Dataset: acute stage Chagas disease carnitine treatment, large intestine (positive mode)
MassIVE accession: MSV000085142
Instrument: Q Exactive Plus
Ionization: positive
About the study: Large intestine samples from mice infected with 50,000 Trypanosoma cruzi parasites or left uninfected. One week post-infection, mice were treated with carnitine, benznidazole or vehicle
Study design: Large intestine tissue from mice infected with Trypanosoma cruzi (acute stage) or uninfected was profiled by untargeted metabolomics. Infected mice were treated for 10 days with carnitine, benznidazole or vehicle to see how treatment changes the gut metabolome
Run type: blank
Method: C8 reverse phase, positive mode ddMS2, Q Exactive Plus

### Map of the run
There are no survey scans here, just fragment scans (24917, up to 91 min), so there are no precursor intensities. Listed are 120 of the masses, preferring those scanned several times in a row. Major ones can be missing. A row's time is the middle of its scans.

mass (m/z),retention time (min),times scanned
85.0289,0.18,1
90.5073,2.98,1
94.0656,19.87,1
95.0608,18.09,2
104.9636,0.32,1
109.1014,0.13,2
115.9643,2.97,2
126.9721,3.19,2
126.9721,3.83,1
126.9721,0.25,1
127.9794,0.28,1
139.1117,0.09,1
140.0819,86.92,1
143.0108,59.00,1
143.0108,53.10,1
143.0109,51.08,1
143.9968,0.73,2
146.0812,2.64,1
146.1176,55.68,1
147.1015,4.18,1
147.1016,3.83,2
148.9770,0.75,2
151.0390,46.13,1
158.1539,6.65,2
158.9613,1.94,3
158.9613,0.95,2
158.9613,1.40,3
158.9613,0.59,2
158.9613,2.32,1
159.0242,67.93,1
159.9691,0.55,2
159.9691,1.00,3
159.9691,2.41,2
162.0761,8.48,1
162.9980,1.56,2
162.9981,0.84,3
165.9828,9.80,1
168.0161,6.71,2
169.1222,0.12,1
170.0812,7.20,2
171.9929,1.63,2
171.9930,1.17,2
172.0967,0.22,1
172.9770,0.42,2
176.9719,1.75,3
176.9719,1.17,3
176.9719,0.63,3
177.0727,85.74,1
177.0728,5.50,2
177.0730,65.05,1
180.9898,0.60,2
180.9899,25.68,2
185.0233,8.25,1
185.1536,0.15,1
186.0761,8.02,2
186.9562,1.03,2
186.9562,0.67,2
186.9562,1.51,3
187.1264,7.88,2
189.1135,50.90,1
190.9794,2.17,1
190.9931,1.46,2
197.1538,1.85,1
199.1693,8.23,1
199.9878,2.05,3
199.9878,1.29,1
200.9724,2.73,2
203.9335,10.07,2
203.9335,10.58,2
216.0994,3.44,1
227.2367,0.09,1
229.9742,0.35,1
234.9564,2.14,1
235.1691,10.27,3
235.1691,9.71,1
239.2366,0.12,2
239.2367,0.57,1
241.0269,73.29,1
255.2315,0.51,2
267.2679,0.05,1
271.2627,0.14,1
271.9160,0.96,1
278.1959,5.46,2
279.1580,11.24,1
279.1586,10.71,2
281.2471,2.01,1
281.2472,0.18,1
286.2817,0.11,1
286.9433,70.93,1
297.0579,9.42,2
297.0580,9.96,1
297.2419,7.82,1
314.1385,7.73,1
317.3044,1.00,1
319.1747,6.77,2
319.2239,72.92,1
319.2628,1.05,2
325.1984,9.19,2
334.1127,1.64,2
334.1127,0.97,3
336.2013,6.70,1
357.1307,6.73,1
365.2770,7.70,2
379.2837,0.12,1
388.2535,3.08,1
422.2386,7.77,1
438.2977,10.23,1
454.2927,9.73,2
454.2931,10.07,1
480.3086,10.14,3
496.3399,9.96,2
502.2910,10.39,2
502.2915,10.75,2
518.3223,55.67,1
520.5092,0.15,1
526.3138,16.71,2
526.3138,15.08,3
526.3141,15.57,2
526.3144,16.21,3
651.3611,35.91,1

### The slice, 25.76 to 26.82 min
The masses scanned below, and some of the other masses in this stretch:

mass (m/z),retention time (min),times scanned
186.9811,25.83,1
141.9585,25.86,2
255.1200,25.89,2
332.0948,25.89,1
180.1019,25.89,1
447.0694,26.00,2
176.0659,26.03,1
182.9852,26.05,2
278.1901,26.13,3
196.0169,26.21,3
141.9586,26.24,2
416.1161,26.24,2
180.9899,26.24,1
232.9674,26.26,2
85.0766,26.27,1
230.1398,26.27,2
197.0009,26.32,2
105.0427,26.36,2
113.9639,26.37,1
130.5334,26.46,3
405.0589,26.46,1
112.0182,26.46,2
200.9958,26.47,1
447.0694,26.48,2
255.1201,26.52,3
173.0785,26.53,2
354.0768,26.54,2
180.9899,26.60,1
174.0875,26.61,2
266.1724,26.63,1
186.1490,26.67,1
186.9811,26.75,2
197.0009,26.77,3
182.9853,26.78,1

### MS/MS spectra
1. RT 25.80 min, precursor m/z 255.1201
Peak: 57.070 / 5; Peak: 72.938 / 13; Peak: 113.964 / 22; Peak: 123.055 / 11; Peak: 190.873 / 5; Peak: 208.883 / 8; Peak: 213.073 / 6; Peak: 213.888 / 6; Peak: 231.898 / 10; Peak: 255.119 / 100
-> Ion formula probably C11H20NaO5+. This spectrum alone may not be enough to confirm it.

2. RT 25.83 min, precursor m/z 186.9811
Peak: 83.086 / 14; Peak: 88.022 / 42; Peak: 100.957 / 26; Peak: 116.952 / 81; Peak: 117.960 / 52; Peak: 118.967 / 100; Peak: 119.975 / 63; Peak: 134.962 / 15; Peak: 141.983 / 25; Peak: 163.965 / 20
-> Likely inorganic or metal-containing ion. Estimated probability 0.80.

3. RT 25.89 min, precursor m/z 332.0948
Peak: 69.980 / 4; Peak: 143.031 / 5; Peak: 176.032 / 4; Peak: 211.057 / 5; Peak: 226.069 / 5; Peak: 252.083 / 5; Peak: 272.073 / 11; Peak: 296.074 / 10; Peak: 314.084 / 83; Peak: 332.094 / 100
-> [M+Na]+ of C11H19NO9; a weak lead is CC(=O)NC1CC(O)(C(=O)O)OC(C(O)C(O)CO)C1O or something close to it. Estimated probability 0.52. Likely class: Organooxygen compounds.
Assigned peaks:
  m/z 143.031 C4H8NaO4+
  m/z 211.057 C8H12NaO5+
  m/z 226.069 C8H13NNaO5+
  m/z 272.073 C9H15NNaO7+ loss of C2H4O2
  m/z 314.084 C11H17NNaO8+ loss of H2O
  m/z 332.094 C11H19NNaO9+ precursor

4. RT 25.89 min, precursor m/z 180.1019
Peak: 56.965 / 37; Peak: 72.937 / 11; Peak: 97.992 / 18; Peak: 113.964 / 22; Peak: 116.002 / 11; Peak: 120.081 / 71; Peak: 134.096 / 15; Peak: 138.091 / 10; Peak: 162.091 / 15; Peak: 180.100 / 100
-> Neutral losses: H2O to 162.091, C2H2O to 138.091, CH2O2 to 134.096, C2H4O2 to 120.081. Low-mass fragments fit 138.091 C8H12NO+, 134.096 C9H12N+, 120.081 C8H10N+. No formula scored well. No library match.

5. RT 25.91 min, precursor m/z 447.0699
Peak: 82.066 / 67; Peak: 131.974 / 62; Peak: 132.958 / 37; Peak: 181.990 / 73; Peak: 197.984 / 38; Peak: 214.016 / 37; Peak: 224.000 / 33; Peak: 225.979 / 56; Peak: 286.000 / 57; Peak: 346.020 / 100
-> Low-mass fragments fit 82.066 C5H8N+. No formula scored well. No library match.

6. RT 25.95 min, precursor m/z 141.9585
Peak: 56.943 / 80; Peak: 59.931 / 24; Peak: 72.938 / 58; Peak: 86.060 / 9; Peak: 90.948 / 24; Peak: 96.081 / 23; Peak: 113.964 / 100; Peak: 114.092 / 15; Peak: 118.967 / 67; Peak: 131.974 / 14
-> Likely inorganic or metal-containing ion. Estimated probability 0.80.

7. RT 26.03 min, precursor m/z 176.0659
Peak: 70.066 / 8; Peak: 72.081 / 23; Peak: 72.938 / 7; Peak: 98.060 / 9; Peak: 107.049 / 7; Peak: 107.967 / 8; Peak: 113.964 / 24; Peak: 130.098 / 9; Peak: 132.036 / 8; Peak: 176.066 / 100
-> Low-mass fragments fit 98.060 C5H8NO+. No formula scored well. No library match.

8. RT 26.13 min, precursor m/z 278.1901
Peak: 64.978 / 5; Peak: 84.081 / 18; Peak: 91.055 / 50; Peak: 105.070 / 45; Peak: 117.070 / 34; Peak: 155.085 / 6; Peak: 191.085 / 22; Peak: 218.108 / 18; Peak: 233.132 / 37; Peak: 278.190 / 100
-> The ion is C20H24N+. Estimated probability 1.00. Likely class: Dibenzocycloheptenes.
Assigned peaks:
  m/z 84.081 C5H10N+
  m/z 91.055 C7H7+
  m/z 105.070 C8H9+
  m/z 117.070 C9H9+
  m/z 155.085 C12H11+
  m/z 191.085 C15H11+ loss of C5H13N
  m/z 218.108 C17H14+•
  m/z 233.132 C18H17+ loss of C2H7N
  m/z 278.190 C20H24N+ precursor

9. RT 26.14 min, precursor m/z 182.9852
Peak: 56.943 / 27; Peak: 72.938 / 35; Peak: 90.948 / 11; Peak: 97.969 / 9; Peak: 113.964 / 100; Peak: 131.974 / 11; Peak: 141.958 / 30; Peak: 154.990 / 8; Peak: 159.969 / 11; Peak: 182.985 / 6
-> Likely inorganic or metal-containing ion. Estimated probability 0.80.

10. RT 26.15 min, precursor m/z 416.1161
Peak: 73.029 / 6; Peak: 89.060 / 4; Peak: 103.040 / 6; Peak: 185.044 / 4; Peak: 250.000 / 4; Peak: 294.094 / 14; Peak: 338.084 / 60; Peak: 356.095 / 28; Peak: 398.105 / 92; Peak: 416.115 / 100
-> C15H23NNaO11+; most likely C15H23NO11 as [M+Na]+. No structure assigned. Estimated probability 0.74.
Assigned peaks:
  m/z 73.029 C3H5O2+
  m/z 89.060 C4H9O2+
  m/z 103.040 C4H7O3+
  m/z 185.044 C8H9O5+
  m/z 294.094 C12H17NNaO6+
  m/z 338.084 C13H17NNaO8+ loss of C2H6O3
  m/z 356.095 C13H19NNaO9+ loss of C2H4O2
  m/z 398.105 C15H21NNaO10+ loss of H2O
  m/z 416.115 C15H23NNaO11+ precursor
Structure candidates for C15H23NO11 [M+Na]+, most likely first:
  13% CC(=O)NC1C(O)CC(O)(C(=O)O)OC1C(OC(C)=O)C(O)COC(C)=O
  8% CC(=O)NC1C(O)CC(O)(C(=O)O)OC1C(O)C(COC(C)=O)OC(C)=O
  4% CC(=O)NC(C(O)CC(=O)C(=O)O)C(O)C(OC(C)=O)C(O)COC(C)=O
  3% CC(=O)NC1C(OC(C)=O)CC(O)(C(=O)O)OC1C(O)C(O)COC(C)=O (in silico)
  72% none of these

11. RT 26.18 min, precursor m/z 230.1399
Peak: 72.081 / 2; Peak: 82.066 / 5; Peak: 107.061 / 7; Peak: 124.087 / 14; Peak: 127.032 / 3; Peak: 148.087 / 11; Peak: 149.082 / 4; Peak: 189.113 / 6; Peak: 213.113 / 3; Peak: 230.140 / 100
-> The ion is C12H16N5+. Estimated probability 0.99.
Assigned peaks:
  m/z 72.081 C4H10N+
  m/z 82.066 C5H8N+
  m/z 107.061 C6H7N2+
  m/z 124.087 C6H10N3+
  m/z 148.087 C8H10N3+ loss of C4H6N2
  m/z 149.082 C7H9N4+ loss of C5H7N
  m/z 189.113 C10H13N4+ loss of C2H3N
  m/z 213.113 C12H13N4+ loss of NH3
  m/z 230.140 C12H16N5+ precursor

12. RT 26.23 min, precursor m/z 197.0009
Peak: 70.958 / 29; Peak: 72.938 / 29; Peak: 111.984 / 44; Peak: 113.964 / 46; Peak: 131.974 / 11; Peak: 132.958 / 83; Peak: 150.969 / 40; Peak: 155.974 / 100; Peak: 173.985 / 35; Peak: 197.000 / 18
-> Likely inorganic or metal-containing ion. Estimated probability 0.80.

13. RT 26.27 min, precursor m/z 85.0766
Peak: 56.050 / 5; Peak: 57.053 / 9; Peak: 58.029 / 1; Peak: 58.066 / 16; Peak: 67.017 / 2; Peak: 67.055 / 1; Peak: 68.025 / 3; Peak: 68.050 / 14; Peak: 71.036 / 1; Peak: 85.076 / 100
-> Neutral losses: NH3 to 68.050, HCN to 58.066. No formula scored well. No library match.

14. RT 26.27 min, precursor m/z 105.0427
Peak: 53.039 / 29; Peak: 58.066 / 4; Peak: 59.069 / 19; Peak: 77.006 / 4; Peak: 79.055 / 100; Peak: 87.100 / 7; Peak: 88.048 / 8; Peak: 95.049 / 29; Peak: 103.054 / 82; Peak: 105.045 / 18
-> No formula scored well. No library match.

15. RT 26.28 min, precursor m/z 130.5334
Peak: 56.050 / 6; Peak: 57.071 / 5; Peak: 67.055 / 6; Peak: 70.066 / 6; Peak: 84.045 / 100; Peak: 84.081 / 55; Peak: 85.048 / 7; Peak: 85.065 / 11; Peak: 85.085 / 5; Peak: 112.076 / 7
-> No formula scored well. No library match.

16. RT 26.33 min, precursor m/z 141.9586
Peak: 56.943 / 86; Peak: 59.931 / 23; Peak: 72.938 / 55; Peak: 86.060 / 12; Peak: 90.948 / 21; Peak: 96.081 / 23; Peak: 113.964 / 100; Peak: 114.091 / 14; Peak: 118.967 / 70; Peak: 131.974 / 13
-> Likely inorganic or metal-containing ion. Estimated probability 0.80.

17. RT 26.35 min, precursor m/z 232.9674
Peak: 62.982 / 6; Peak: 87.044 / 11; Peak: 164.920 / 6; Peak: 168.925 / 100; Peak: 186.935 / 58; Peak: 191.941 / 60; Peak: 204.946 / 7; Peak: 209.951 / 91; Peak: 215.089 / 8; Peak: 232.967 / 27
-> Likely inorganic or metal-containing ion. Estimated probability 0.80.

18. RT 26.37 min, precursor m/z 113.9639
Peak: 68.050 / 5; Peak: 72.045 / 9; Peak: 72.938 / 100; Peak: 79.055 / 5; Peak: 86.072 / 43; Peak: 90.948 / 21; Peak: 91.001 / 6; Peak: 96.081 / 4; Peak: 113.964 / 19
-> Likely iron adduct ion: FeC2H4NO+. Estimated probability 0.97.

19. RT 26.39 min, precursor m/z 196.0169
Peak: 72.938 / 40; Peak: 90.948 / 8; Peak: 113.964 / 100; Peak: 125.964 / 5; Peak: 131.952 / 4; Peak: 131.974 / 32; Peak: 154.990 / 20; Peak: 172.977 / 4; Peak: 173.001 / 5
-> Likely inorganic or metal-containing ion. Estimated probability 0.80.

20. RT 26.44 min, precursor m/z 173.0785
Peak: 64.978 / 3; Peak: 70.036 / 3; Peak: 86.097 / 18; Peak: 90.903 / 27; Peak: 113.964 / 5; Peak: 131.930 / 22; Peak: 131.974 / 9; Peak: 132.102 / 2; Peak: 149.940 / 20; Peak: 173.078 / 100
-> No formula scored well. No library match.

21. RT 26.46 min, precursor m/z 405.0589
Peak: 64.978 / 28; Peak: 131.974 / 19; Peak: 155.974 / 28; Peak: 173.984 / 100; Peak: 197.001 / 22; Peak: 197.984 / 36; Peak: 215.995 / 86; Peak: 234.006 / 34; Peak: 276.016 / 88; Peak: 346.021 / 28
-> Neutral losses: C5H7NO3 to 276.016. No formula scored well. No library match.

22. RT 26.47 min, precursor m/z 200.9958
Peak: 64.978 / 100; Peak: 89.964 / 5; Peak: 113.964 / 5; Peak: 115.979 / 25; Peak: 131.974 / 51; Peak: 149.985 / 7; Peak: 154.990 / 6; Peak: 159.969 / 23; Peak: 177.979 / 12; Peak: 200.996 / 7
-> Likely inorganic or metal-containing ion. Estimated probability 0.80.

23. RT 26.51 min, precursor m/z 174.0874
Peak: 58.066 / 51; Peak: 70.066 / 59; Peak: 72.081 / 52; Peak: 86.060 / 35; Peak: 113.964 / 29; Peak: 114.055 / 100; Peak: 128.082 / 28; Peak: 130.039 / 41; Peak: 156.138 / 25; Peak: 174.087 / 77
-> Ion formula probably C6H12N3O3+. This spectrum alone may not be enough to confirm it. Estimated probability 0.83.
Assigned peaks:
  m/z 58.066 C3H8N+
  m/z 70.066 C4H8N+
  m/z 72.081 C4H10N+
  m/z 86.060 C4H8NO+ loss of C2H4N2O2
  m/z 114.055 C5H8NO2+ loss of CH4N2O
  m/z 128.082 C5H10N3O+ loss of CH2O2
  m/z 174.087 C6H12N3O3+ precursor
Structure candidates for C6H11N3O3 [M+H]+, most likely first:
  38% 2-oxoarginine, N=C(N)NCCCC(=O)C(=O)O
  62% none of these

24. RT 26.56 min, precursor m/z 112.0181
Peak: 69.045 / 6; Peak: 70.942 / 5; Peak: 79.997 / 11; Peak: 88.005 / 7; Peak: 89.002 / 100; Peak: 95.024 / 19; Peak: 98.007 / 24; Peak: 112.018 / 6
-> No formula scored well. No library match.

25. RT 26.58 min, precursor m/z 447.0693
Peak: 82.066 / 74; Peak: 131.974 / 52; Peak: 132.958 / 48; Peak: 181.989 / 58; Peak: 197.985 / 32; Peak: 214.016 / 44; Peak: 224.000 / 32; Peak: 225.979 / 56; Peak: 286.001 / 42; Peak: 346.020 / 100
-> Low-mass fragments fit 82.066 C5H8N+. No formula scored well. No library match.

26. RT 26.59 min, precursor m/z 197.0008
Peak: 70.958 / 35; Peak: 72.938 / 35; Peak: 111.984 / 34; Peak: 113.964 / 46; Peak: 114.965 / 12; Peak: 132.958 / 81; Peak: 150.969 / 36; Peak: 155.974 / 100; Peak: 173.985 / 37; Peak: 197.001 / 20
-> Likely inorganic or metal-containing ion. Estimated probability 0.80.

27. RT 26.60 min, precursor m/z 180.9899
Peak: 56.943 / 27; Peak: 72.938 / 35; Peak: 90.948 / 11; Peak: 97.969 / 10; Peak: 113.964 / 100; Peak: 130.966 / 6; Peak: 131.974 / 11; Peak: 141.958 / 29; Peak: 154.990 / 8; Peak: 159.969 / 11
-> Likely inorganic or metal-containing ion. Estimated probability 0.80.

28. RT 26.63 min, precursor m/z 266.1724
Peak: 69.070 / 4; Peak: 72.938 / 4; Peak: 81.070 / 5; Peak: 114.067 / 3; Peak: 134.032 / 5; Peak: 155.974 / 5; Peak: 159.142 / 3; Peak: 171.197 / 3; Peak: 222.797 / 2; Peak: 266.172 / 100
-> The ion is C13H25NNaO3+. Another ion of the same compound would help confirm this.

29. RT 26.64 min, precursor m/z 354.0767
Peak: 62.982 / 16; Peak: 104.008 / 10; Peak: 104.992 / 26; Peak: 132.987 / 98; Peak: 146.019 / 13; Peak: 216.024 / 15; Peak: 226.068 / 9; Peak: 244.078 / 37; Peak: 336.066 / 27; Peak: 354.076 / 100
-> Neutral losses: H2O to 336.066. No formula scored well. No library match.

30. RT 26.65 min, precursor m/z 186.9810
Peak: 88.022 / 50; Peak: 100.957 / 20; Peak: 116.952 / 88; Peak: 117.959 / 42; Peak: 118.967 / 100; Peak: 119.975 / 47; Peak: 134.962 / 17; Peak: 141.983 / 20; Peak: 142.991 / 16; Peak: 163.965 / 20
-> Likely inorganic or metal-containing ion. Estimated probability 0.80.

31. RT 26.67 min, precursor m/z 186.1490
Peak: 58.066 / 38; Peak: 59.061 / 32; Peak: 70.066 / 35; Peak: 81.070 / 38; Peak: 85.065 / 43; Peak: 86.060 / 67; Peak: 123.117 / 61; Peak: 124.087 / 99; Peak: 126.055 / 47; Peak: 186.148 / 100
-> Ion formula probably C10H20NO2+. Estimated probability 0.69.
Assigned peaks:
  m/z 58.066 C3H8N+
  m/z 70.066 C4H8N+
  m/z 81.070 C6H9+
  m/z 85.065 C5H9O+
  m/z 86.060 C4H8NO+
  m/z 123.117 C9H15+ loss of CH5NO2
  m/z 186.148 C10H20NO2+ precursor
Structure candidates for C10H19NO2 [M+H]+, most likely first:
  14% 4-hydroxy-2,2,6,6-tetramethylpiperidine-1-carbaldehyde, CC1(C)CC(O)CC(C)(C)N1C=O
  3% CC(C)=CCCC(C)C(N)C(=O)O (in silico)
  83% none of these

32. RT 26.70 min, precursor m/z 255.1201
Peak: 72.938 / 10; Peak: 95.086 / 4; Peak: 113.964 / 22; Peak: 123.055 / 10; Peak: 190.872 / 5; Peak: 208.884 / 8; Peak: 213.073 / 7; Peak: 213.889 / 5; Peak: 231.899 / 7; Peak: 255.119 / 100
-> Neutral losses: C3H6 to 213.073. Low-mass fragments fit 123.055 C6H7N2O+, 95.086 C7H11+. No formula scored well. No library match.

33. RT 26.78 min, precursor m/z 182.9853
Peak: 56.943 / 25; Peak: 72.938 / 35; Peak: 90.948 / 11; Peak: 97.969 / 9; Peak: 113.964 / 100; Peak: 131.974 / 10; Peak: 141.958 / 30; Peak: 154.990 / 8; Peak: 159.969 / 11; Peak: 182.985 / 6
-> Likely inorganic or metal-containing ion. Estimated probability 0.80.

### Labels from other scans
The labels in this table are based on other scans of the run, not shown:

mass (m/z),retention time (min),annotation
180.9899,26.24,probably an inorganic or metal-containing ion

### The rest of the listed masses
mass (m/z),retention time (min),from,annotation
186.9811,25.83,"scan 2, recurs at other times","probably an inorganic or metal-containing ion (perhaps background, or a peak's tail)"
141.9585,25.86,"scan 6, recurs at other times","probably an inorganic or metal-containing ion (perhaps background, or a peak's tail)"
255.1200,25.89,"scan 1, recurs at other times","tentatively C11H20NaO5+ (perhaps background, or a peak's tail)"
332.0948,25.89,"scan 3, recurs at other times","tentatively CC(=O)NC1CC(O)(C(=O)O)OC(C(O)C(O)CO)C1O or an isomer, C11H19NO9 [M+Na]+ (perhaps background, or a peak's tail)"
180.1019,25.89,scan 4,unknown
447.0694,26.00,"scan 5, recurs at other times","unknown (perhaps background, or a peak's tail)"
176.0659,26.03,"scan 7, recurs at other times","unknown (perhaps background, or a peak's tail)"
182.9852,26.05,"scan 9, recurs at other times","probably an inorganic or metal-containing ion (perhaps background, or a peak's tail)"
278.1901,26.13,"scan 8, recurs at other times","C20H24N+ (perhaps background, or a peak's tail)"
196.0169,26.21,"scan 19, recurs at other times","probably an inorganic or metal-containing ion (perhaps background, or a peak's tail)"
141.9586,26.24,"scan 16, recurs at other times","probably an inorganic or metal-containing ion (perhaps background, or a peak's tail)"
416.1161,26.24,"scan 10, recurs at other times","probably C15H23NO11 [M+Na]+ (perhaps background, or a peak's tail)"
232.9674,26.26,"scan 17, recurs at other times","probably an inorganic or metal-containing ion (perhaps background, or a peak's tail)"
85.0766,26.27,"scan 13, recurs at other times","unknown (perhaps background, or a peak's tail)"
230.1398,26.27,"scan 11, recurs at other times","C12H16N5+ (perhaps background, or a peak's tail)"
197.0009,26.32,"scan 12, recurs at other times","probably an inorganic or metal-containing ion (perhaps background, or a peak's tail)"
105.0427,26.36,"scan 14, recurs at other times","unknown (perhaps background, or a peak's tail)"
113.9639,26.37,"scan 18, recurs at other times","probably an iron adduct ion (perhaps background, or a peak's tail)"
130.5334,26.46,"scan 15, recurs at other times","unknown (perhaps background, or a peak's tail)"
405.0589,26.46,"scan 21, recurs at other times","unknown (perhaps background, or a peak's tail)"
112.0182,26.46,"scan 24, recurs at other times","unknown (perhaps background, or a peak's tail)"
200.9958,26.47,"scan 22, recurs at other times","probably an inorganic or metal-containing ion (perhaps background, or a peak's tail)"
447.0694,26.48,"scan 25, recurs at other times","unknown (perhaps background, or a peak's tail)"
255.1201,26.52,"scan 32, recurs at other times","unknown (perhaps background, or a peak's tail)"
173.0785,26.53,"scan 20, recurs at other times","unknown (perhaps background, or a peak's tail)"
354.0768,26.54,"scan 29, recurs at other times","unknown (perhaps background, or a peak's tail)"
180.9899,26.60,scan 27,probably an inorganic or metal-containing ion
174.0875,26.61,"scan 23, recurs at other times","tentatively C6H12N3O3+ (perhaps background, or a peak's tail)"
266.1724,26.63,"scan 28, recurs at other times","probably C13H25NNaO3+ (perhaps background, or a peak's tail)"
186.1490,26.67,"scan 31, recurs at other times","tentatively C10H20NO2+ (perhaps background, or a peak's tail)"
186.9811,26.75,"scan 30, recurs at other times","probably an inorganic or metal-containing ion (perhaps background, or a peak's tail)"
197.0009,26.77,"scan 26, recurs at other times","probably an inorganic or metal-containing ion (perhaps background, or a peak's tail)"
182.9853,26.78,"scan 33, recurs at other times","probably an inorganic or metal-containing ion (perhaps background, or a peak's tail)"